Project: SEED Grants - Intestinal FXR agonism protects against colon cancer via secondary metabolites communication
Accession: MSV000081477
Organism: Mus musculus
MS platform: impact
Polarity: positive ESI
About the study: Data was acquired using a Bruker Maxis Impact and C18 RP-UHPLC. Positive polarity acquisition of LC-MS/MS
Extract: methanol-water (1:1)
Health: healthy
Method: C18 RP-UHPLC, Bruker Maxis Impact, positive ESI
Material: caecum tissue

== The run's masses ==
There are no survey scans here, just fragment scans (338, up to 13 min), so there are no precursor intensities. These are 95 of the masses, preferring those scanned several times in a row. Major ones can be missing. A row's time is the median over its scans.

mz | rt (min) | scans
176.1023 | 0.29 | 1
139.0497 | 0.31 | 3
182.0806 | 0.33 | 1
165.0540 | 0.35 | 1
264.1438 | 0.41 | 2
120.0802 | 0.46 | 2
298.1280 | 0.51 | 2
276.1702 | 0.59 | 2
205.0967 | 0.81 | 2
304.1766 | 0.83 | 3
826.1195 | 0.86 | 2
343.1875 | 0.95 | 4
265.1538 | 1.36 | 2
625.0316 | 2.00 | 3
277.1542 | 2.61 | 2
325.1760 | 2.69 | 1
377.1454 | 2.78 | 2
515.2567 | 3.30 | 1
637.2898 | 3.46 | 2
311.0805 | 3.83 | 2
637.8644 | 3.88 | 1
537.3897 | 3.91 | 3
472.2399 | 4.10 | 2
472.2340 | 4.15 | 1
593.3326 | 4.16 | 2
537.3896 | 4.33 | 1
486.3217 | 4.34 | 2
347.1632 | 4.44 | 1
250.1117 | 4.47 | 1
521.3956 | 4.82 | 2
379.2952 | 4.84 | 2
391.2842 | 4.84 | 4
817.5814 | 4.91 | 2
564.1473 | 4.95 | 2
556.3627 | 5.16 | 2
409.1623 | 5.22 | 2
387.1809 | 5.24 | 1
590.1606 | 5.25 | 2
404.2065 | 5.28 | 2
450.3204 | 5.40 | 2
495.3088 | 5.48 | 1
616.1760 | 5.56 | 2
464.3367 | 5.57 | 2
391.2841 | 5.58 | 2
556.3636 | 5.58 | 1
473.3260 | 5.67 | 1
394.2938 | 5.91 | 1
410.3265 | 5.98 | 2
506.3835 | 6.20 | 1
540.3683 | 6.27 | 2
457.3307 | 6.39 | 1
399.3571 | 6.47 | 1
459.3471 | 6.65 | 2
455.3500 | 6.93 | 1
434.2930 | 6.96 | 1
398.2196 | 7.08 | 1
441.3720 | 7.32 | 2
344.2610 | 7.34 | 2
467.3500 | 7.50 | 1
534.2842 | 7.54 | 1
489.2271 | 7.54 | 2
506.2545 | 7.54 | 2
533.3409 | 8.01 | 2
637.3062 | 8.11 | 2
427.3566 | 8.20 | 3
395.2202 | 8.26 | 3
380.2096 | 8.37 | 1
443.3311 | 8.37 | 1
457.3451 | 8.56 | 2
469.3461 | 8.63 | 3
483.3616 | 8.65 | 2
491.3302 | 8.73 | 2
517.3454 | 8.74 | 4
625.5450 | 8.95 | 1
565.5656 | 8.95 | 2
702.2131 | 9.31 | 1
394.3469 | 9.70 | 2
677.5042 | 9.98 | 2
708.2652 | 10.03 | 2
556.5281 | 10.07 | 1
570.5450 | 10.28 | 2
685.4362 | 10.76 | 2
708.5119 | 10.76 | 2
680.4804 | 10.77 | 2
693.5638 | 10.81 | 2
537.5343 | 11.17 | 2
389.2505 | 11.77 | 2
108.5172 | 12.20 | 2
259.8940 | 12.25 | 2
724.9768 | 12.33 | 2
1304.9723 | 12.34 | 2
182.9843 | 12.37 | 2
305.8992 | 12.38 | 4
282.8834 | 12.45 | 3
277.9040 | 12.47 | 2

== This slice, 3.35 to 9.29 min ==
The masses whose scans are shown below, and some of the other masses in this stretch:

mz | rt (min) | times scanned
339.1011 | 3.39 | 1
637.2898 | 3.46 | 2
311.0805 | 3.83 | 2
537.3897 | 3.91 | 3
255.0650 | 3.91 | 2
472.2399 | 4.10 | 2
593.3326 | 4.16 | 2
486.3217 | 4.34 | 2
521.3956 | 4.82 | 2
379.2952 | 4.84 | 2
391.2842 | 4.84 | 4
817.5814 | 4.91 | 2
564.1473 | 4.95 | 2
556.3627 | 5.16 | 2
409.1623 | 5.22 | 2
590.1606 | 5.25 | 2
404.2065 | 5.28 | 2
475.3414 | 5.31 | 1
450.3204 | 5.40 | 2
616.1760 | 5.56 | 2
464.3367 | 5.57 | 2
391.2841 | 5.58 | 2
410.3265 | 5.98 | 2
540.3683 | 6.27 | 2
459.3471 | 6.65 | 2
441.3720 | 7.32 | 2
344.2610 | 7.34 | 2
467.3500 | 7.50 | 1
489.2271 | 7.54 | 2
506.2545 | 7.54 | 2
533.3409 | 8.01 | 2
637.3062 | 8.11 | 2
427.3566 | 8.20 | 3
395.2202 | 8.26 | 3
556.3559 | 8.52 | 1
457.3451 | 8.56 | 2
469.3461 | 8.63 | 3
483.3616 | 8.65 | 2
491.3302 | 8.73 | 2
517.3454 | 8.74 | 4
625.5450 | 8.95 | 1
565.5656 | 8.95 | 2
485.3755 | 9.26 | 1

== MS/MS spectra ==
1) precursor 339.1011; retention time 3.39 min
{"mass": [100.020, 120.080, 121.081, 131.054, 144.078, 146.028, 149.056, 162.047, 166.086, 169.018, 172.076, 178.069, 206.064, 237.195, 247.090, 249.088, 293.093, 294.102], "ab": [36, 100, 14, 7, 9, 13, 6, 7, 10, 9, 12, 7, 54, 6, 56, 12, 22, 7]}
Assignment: Fragments with one fitting formula: 166.086 C9H12NO2+, 120.080 C8H10N+. No formula scored well. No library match.

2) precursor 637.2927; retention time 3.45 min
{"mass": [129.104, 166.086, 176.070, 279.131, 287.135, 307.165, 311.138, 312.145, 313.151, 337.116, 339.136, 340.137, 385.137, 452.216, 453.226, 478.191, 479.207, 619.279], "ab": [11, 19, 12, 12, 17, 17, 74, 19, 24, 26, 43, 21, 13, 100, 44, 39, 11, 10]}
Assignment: Mass differences fit H2O to 619.279. No formula scored well. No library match.

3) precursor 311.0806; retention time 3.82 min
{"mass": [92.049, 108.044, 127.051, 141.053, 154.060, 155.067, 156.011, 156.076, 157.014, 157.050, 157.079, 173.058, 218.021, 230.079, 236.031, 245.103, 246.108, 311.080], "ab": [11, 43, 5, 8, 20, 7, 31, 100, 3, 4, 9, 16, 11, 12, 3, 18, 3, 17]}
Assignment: Peaks explained: 245.103 C12H13N4O2+, 156.076 C6H10N3O2+, 156.011 C6H6NO2S+, 154.060 C6H8N3O2+, 108.044 C6H6NO+, 92.049 C6H6N+. Likely Sulfadimethoxine, COc1cc(NS(=O)(=O)c2ccc(N)cc2)nc(OC)n1 (C12H14N4O4S, [M+H]+). Likely class: Benzene and substituted derivatives.
Ranked candidates for C12H14N4O4S [M+H]+:
Sulfadimethoxine, COc1cc(NS(=O)(=O)c2ccc(N)cc2)nc(OC)n1 (0.79)
sulphamoprine, COc1cc(OC)nc(NS(=O)(=O)c2ccc(N)cc2)n1 (0.09)
Sulfadoxine, COc1ncnc(NS(=O)(=O)c2ccc(N)cc2)c1OC (0.05)
other (0.07)

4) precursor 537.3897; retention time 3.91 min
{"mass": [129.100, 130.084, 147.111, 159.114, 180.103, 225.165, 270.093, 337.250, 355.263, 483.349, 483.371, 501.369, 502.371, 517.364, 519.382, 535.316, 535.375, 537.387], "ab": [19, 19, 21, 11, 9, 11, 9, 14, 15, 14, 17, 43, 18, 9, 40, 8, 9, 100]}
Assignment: Mass differences fit 2 H2O to 501.369. Composition C30H53N2O6+; not identified further.

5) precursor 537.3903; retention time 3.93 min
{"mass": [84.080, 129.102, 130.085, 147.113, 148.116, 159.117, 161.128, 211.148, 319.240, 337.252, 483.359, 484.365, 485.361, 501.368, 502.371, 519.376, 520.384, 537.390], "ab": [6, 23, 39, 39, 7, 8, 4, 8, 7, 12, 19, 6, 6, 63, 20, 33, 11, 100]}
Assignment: Assigned product ions: 519.376 C30H51N2O5+, 501.368 C30H49N2O4+, 130.085 C6H12NO2+, 129.102 C6H13N2O+. Likely formula C30H52N2O6 ([M+H]+, ion C30H53N2O6+).

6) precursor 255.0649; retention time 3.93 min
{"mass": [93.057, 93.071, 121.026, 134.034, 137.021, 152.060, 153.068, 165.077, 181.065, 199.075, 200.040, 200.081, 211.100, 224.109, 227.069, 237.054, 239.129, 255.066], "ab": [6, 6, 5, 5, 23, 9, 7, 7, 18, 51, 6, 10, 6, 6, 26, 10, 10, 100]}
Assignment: Mass differences fit H2O to 237.054, CO to 227.069, C2H2O3 to 181.065. Fragments: 227.069 C14H11O3+, 199.075 C13H11O2+, 181.065 C13H9O+. Likely formula C15H10O4 ([M+H]+, ion C15H11O4+).
Ranked candidates for C15H10O4 [M+H]+:
Daidzein, O=c1c(-c2ccc(O)cc2)coc2cc(O)ccc12 (0.28)
Hispidol, O=C1C(=Cc2ccc(O)cc2)Oc2cc(O)ccc21 (0.08)
8,4'-Dihydroxyisoflavone, O=c1c(-c2ccc(O)cc2)coc2c(O)cccc12 (0.04)
other (0.60)

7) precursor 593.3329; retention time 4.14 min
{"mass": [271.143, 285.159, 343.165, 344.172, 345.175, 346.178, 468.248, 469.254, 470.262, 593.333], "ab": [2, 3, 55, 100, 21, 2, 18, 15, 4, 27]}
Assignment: Assigned product ions: 468.248 C26H34N3O5+, 343.165 C19H23N2O4+. Likely formula C33H44N4O6 ([M+H]+, ion C33H45N4O6+). Likely class: Tetrapyrroles and derivatives.
Ranked candidates for C33H44N4O6 [M+H]+:
CCC1=C(C)C(Cc2[nH]c(C=C3N=C(CC4NC(=O)C(C)C4CC)C(C)=C3CCC(=O)O)c(CCC(=O)O)c2C)NC1=O (in silico) (0.16)
other (0.84)

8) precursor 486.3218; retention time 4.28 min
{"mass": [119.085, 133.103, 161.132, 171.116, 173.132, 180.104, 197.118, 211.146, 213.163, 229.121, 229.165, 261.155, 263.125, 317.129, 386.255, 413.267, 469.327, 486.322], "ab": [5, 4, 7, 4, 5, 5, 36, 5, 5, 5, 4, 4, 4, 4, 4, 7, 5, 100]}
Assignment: Composition C29H44NO5+; not identified further. This scan alone may not settle the call.

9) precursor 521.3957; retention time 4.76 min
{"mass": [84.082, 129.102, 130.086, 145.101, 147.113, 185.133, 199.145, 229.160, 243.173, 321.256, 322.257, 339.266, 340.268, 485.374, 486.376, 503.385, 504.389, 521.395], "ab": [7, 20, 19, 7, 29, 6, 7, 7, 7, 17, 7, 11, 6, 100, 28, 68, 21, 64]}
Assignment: Fragments: 503.385 C30H51N2O4+, 485.374 C30H49N2O3+, 243.173 C17H23O+, 147.113 C6H15N2O2+, 130.086 C6H12NO2+, 129.102 C6H13N2O+. [M+H]+ of Lys-DCA (C30H52N2O5); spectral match. CC(CCC(=O)NC(CCCCN)C(=O)O)C1CCC2C3CCC4CC(O)CCC4(C)C3CC(O)C12C The isomer Lys-HDCA (CC(CCC(=O)NC(CCCCN)C(=O)O)C1CCC2C3CC(O)C4CC(O)CCC4(C)C3CCC12C) fits about as well.

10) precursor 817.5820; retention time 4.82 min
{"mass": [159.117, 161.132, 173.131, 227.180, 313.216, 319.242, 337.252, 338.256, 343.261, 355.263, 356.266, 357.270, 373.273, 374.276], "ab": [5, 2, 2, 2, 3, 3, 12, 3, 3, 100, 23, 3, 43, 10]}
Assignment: Assigned ions: 373.273 C24H37O3+, 355.263 C24H35O2+, 337.252 C24H33O+, 159.117 C12H15+. Composition C48H81O10+; not identified further. Likely class: Steroids and steroid derivatives.

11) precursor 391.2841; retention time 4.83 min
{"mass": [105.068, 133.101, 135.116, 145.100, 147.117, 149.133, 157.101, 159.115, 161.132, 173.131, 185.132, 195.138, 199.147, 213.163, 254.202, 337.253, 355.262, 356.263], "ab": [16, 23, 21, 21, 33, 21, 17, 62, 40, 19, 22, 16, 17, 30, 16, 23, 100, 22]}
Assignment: Fragment formulas: 355.262 C24H35O2+, 161.132 C12H17+, 159.115 C12H15+, 147.117 C11H15+. Likely formula C24H38O4 ([M+H]+, ion C24H39O4+). Likely class: Steroids and steroid derivatives.
Ranked candidates:
CC(CCC(=O)O)C1CCC2C3CC(=O)C4CC(O)CCC4(C)C3CCC12C as [M+H]+ (0.16)
3beta,7beta-Dihydroxychol-5-en-24-oic Acid, CC(CCC(=O)O)C1CCC2C3C(O)C=C4CC(O)CCC4(C)C3CCC12C as [M+H]+ (0.06)
Muricholic acid, CC(CCC(=O)O)C1CCC2C3C(O)C(O)C4CC(O)CCC4(C)C3CCC12C as [M+H-H2O]+ (0.04)
12alpha-hydroxy-3-oxo-5beta-cholan-24-oate, CC(CCC(=O)O)C1CCC2C3CCC4CC(=O)CCC4(C)C3CC(O)C12C as [M+H]+ (0.04)
other (0.70)

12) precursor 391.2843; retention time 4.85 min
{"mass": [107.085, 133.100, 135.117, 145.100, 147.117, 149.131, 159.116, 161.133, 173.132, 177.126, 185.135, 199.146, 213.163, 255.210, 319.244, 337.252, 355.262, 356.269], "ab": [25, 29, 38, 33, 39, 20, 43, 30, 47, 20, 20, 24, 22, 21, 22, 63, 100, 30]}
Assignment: Fragment formulas: 355.262 C24H35O2+, 337.252 C24H33O+, 173.132 C13H17+, 159.116 C12H15+. Likely formula C24H38O4 ([M+H]+, ion C24H39O4+).
Ranked candidates:
CC(CCC(=O)O)C1CCC2C3CC(=O)C4CC(O)CCC4(C)C3CCC12C as [M+H]+ (0.16)
3beta,7beta-Dihydroxychol-5-en-24-oic Acid, CC(CCC(=O)O)C1CCC2C3C(O)C=C4CC(O)CCC4(C)C3CCC12C as [M+H]+ (0.06)
Muricholic acid, CC(CCC(=O)O)C1CCC2C3C(O)C(O)C4CC(O)CCC4(C)C3CCC12C as [M+H-H2O]+ (0.04)
12alpha-hydroxy-3-oxo-5beta-cholan-24-oate, CC(CCC(=O)O)C1CCC2C3CCC4CC(=O)CCC4(C)C3CC(O)C12C as [M+H]+ (0.04)
other (0.70)

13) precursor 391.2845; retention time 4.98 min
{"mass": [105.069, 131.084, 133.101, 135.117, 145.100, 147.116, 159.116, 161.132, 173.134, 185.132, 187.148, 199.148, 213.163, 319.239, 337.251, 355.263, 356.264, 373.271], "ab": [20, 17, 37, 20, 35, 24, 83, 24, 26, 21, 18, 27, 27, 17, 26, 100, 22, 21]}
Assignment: Assigned product ions: 355.263 C24H35O2+, 159.116 C12H15+, 145.100 C11H13+, 133.101 C10H13+. Likely formula C24H38O4 ([M+H]+, ion C24H39O4+). Likely class: Steroids and steroid derivatives.
Ranked candidates:
CC(CCC(=O)O)C1CCC2C3CC(=O)C4CC(O)CCC4(C)C3CCC12C as [M+H]+ (0.16)
3beta,7beta-Dihydroxychol-5-en-24-oic Acid, CC(CCC(=O)O)C1CCC2C3C(O)C=C4CC(O)CCC4(C)C3CCC12C as [M+H]+ (0.06)
Muricholic acid, CC(CCC(=O)O)C1CCC2C3C(O)C(O)C4CC(O)CCC4(C)C3CCC12C as [M+H-H2O]+ (0.04)
12alpha-hydroxy-3-oxo-5beta-cholan-24-oate, CC(CCC(=O)O)C1CCC2C3CCC4CC(=O)CCC4(C)C3CC(O)C12C as [M+H]+ (0.04)
other (0.70)

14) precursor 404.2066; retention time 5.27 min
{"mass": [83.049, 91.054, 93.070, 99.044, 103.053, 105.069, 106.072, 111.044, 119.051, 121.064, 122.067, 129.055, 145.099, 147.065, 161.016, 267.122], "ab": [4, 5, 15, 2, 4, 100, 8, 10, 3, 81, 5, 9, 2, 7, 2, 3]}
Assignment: Likely formula C22H26O6 ([M+NH4]+, ion C22H30NO6+).
Ranked candidates for C22H26O6 [M+NH4]+:
Cc1ccc(C2OC3COC(c4ccc(C)cc4)OC3C(C(O)CO)O2)cc1 (0.47)
Cc1ccc(C2OCC(C(O)C(O)C3COC(c4ccc(C)cc4)O3)O2)cc1 (0.09)
Cc1ccccc1C1OC2COC(c3ccccc3C)OC2C(C(O)CO)O1 (0.04)
Cc1ccc(C2OCC(C3OC(c4ccc(C)cc4)OC3C(O)CO)O2)cc1 (0.03)
other (0.37)

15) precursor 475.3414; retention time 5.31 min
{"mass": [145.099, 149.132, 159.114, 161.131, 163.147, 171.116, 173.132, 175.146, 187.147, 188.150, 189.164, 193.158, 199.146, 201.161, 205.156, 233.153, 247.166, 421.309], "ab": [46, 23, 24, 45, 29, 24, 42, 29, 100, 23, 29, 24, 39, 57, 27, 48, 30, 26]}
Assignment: Fragments: 233.153 C15H21O2+, 189.164 C14H21+, 187.147 C14H19+, 173.132 C13H17+, 163.147 C12H19+, 161.131 C12H17+. Likely formula C29H46O5 ([M+H]+, ion C29H47O5+). Likely class: Prenol lipids.

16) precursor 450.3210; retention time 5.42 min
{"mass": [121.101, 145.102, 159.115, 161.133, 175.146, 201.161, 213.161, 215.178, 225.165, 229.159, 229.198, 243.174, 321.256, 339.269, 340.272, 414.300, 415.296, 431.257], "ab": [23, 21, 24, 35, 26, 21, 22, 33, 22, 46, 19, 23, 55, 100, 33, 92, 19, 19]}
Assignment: Neutral losses: H4O2 (two waters) to 414.300. Neutral formula C26H43NO5 ([M+H]+); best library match glycodeoxycholic acid, SMILES C12CCC(C(C)CCC(=O)NCC(=O)O)C1(C)C(O)CC1C2CCC2CC(O)CCC21C. Stereochemistry is not determined. (Lipids and lipid-like molecules / Steroids and steroid derivatives)

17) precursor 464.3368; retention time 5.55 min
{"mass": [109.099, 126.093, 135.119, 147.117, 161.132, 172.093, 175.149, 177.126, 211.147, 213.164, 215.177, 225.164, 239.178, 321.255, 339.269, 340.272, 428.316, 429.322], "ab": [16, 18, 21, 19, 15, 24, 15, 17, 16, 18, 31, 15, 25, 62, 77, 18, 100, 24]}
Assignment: Fragments: 428.316 C27H42NO3+, 321.255 C24H33+. Ala-DCA, CC(NC(=O)CCC(C)C1CCC2C3CCC4CC(O)CCC4(C)C3CC(O)C12C)C(=O)O or a close isomer (C27H45NO5, [M+H]+). Likely class: Steroids and steroid derivatives.
Ranked candidates for C27H45NO5 [M+H]+:
Ala-DCA, CC(NC(=O)CCC(C)C1CCC2C3CCC4CC(O)CCC4(C)C3CC(O)C12C)C(=O)O (0.16)
CC(CCC(=O)N(C)CC(=O)O)C1CCC2C3C(O)CC4CCCCC4(C)C3CC(O)C12C (0.04)
CC(CCC(=O)N(C)CC(=O)O)C1CCC2C3CCC4CC(O)CCC4(C)C3CC(O)C12C (0.03)
other (0.77)

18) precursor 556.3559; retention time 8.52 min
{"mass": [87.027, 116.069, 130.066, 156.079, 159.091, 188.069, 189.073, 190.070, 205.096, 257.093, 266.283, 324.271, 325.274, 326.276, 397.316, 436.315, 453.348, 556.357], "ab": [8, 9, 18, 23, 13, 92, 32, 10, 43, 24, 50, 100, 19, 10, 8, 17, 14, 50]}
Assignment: Fragments with one fitting formula: 159.091 C10H11N2+, 156.079 C11H10N+. No formula scored well. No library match.

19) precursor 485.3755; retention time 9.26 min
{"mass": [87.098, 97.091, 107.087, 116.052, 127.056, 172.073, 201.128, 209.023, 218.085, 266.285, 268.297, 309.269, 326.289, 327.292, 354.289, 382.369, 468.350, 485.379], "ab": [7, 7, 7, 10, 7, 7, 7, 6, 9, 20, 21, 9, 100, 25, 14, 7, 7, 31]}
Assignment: Composition C27H53N2O3S+; not identified further. This scan alone may not settle the call.

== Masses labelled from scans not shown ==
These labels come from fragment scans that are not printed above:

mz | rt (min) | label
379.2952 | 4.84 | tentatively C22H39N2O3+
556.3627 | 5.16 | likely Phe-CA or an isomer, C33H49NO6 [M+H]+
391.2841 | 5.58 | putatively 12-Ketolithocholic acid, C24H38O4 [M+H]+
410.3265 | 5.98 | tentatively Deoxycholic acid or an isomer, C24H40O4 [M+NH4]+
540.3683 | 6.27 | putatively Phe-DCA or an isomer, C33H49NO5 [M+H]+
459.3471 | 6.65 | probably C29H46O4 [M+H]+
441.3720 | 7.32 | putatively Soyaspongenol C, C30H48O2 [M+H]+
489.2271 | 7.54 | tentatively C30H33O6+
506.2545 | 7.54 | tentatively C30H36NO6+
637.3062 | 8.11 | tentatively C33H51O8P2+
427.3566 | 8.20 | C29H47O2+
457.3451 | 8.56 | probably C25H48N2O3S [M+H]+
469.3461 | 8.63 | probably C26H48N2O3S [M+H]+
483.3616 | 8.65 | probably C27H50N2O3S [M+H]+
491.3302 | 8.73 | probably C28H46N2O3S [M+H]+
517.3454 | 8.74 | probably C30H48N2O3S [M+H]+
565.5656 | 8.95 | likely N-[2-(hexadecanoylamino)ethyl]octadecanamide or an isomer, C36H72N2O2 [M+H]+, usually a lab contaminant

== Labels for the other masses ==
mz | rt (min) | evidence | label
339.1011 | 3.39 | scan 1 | not assigned
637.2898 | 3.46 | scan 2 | not assigned
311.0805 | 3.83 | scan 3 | likely Sulfadimethoxine, C12H14N4O4S [M+H]+, often an added standard
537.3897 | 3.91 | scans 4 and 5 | probably C30H52N2O6 [M+H]+
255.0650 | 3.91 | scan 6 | probably C15H10O4 [M+H]+
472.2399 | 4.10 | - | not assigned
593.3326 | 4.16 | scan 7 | probably C33H44N4O6 [M+H]+
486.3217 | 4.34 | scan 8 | probably C29H44NO5+
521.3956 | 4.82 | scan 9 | putatively Lys-DCA or an isomer, C30H52N2O5 [M+H]+
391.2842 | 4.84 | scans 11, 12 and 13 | probably C24H38O4 [M+H]+
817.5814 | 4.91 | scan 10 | C48H81O10+
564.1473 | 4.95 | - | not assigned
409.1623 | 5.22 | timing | probably [M+Na]+ of the molecule that gives 404.2065 (C22H26O6)
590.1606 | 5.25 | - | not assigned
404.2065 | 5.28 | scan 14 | probably C22H26O6 [M+NH4]+
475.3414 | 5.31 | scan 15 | probably C29H46O5 [M+H]+
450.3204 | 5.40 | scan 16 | putatively glycodeoxycholic acid, C26H43NO5 [M+H]+
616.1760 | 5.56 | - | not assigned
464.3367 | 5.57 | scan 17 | Ala-DCA or an isomer, C27H45NO5 [M+H]+
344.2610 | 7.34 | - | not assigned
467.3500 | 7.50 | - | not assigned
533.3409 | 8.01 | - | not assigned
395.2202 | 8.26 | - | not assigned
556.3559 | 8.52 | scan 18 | not assigned
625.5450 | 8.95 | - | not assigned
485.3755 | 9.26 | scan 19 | probably C27H53N2O3S+

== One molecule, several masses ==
- At 5.28 min, 2 masses probably come from one molecule, C22H26O6: 404.2065 [M+NH4]+ and 409.1623 [M+Na]+.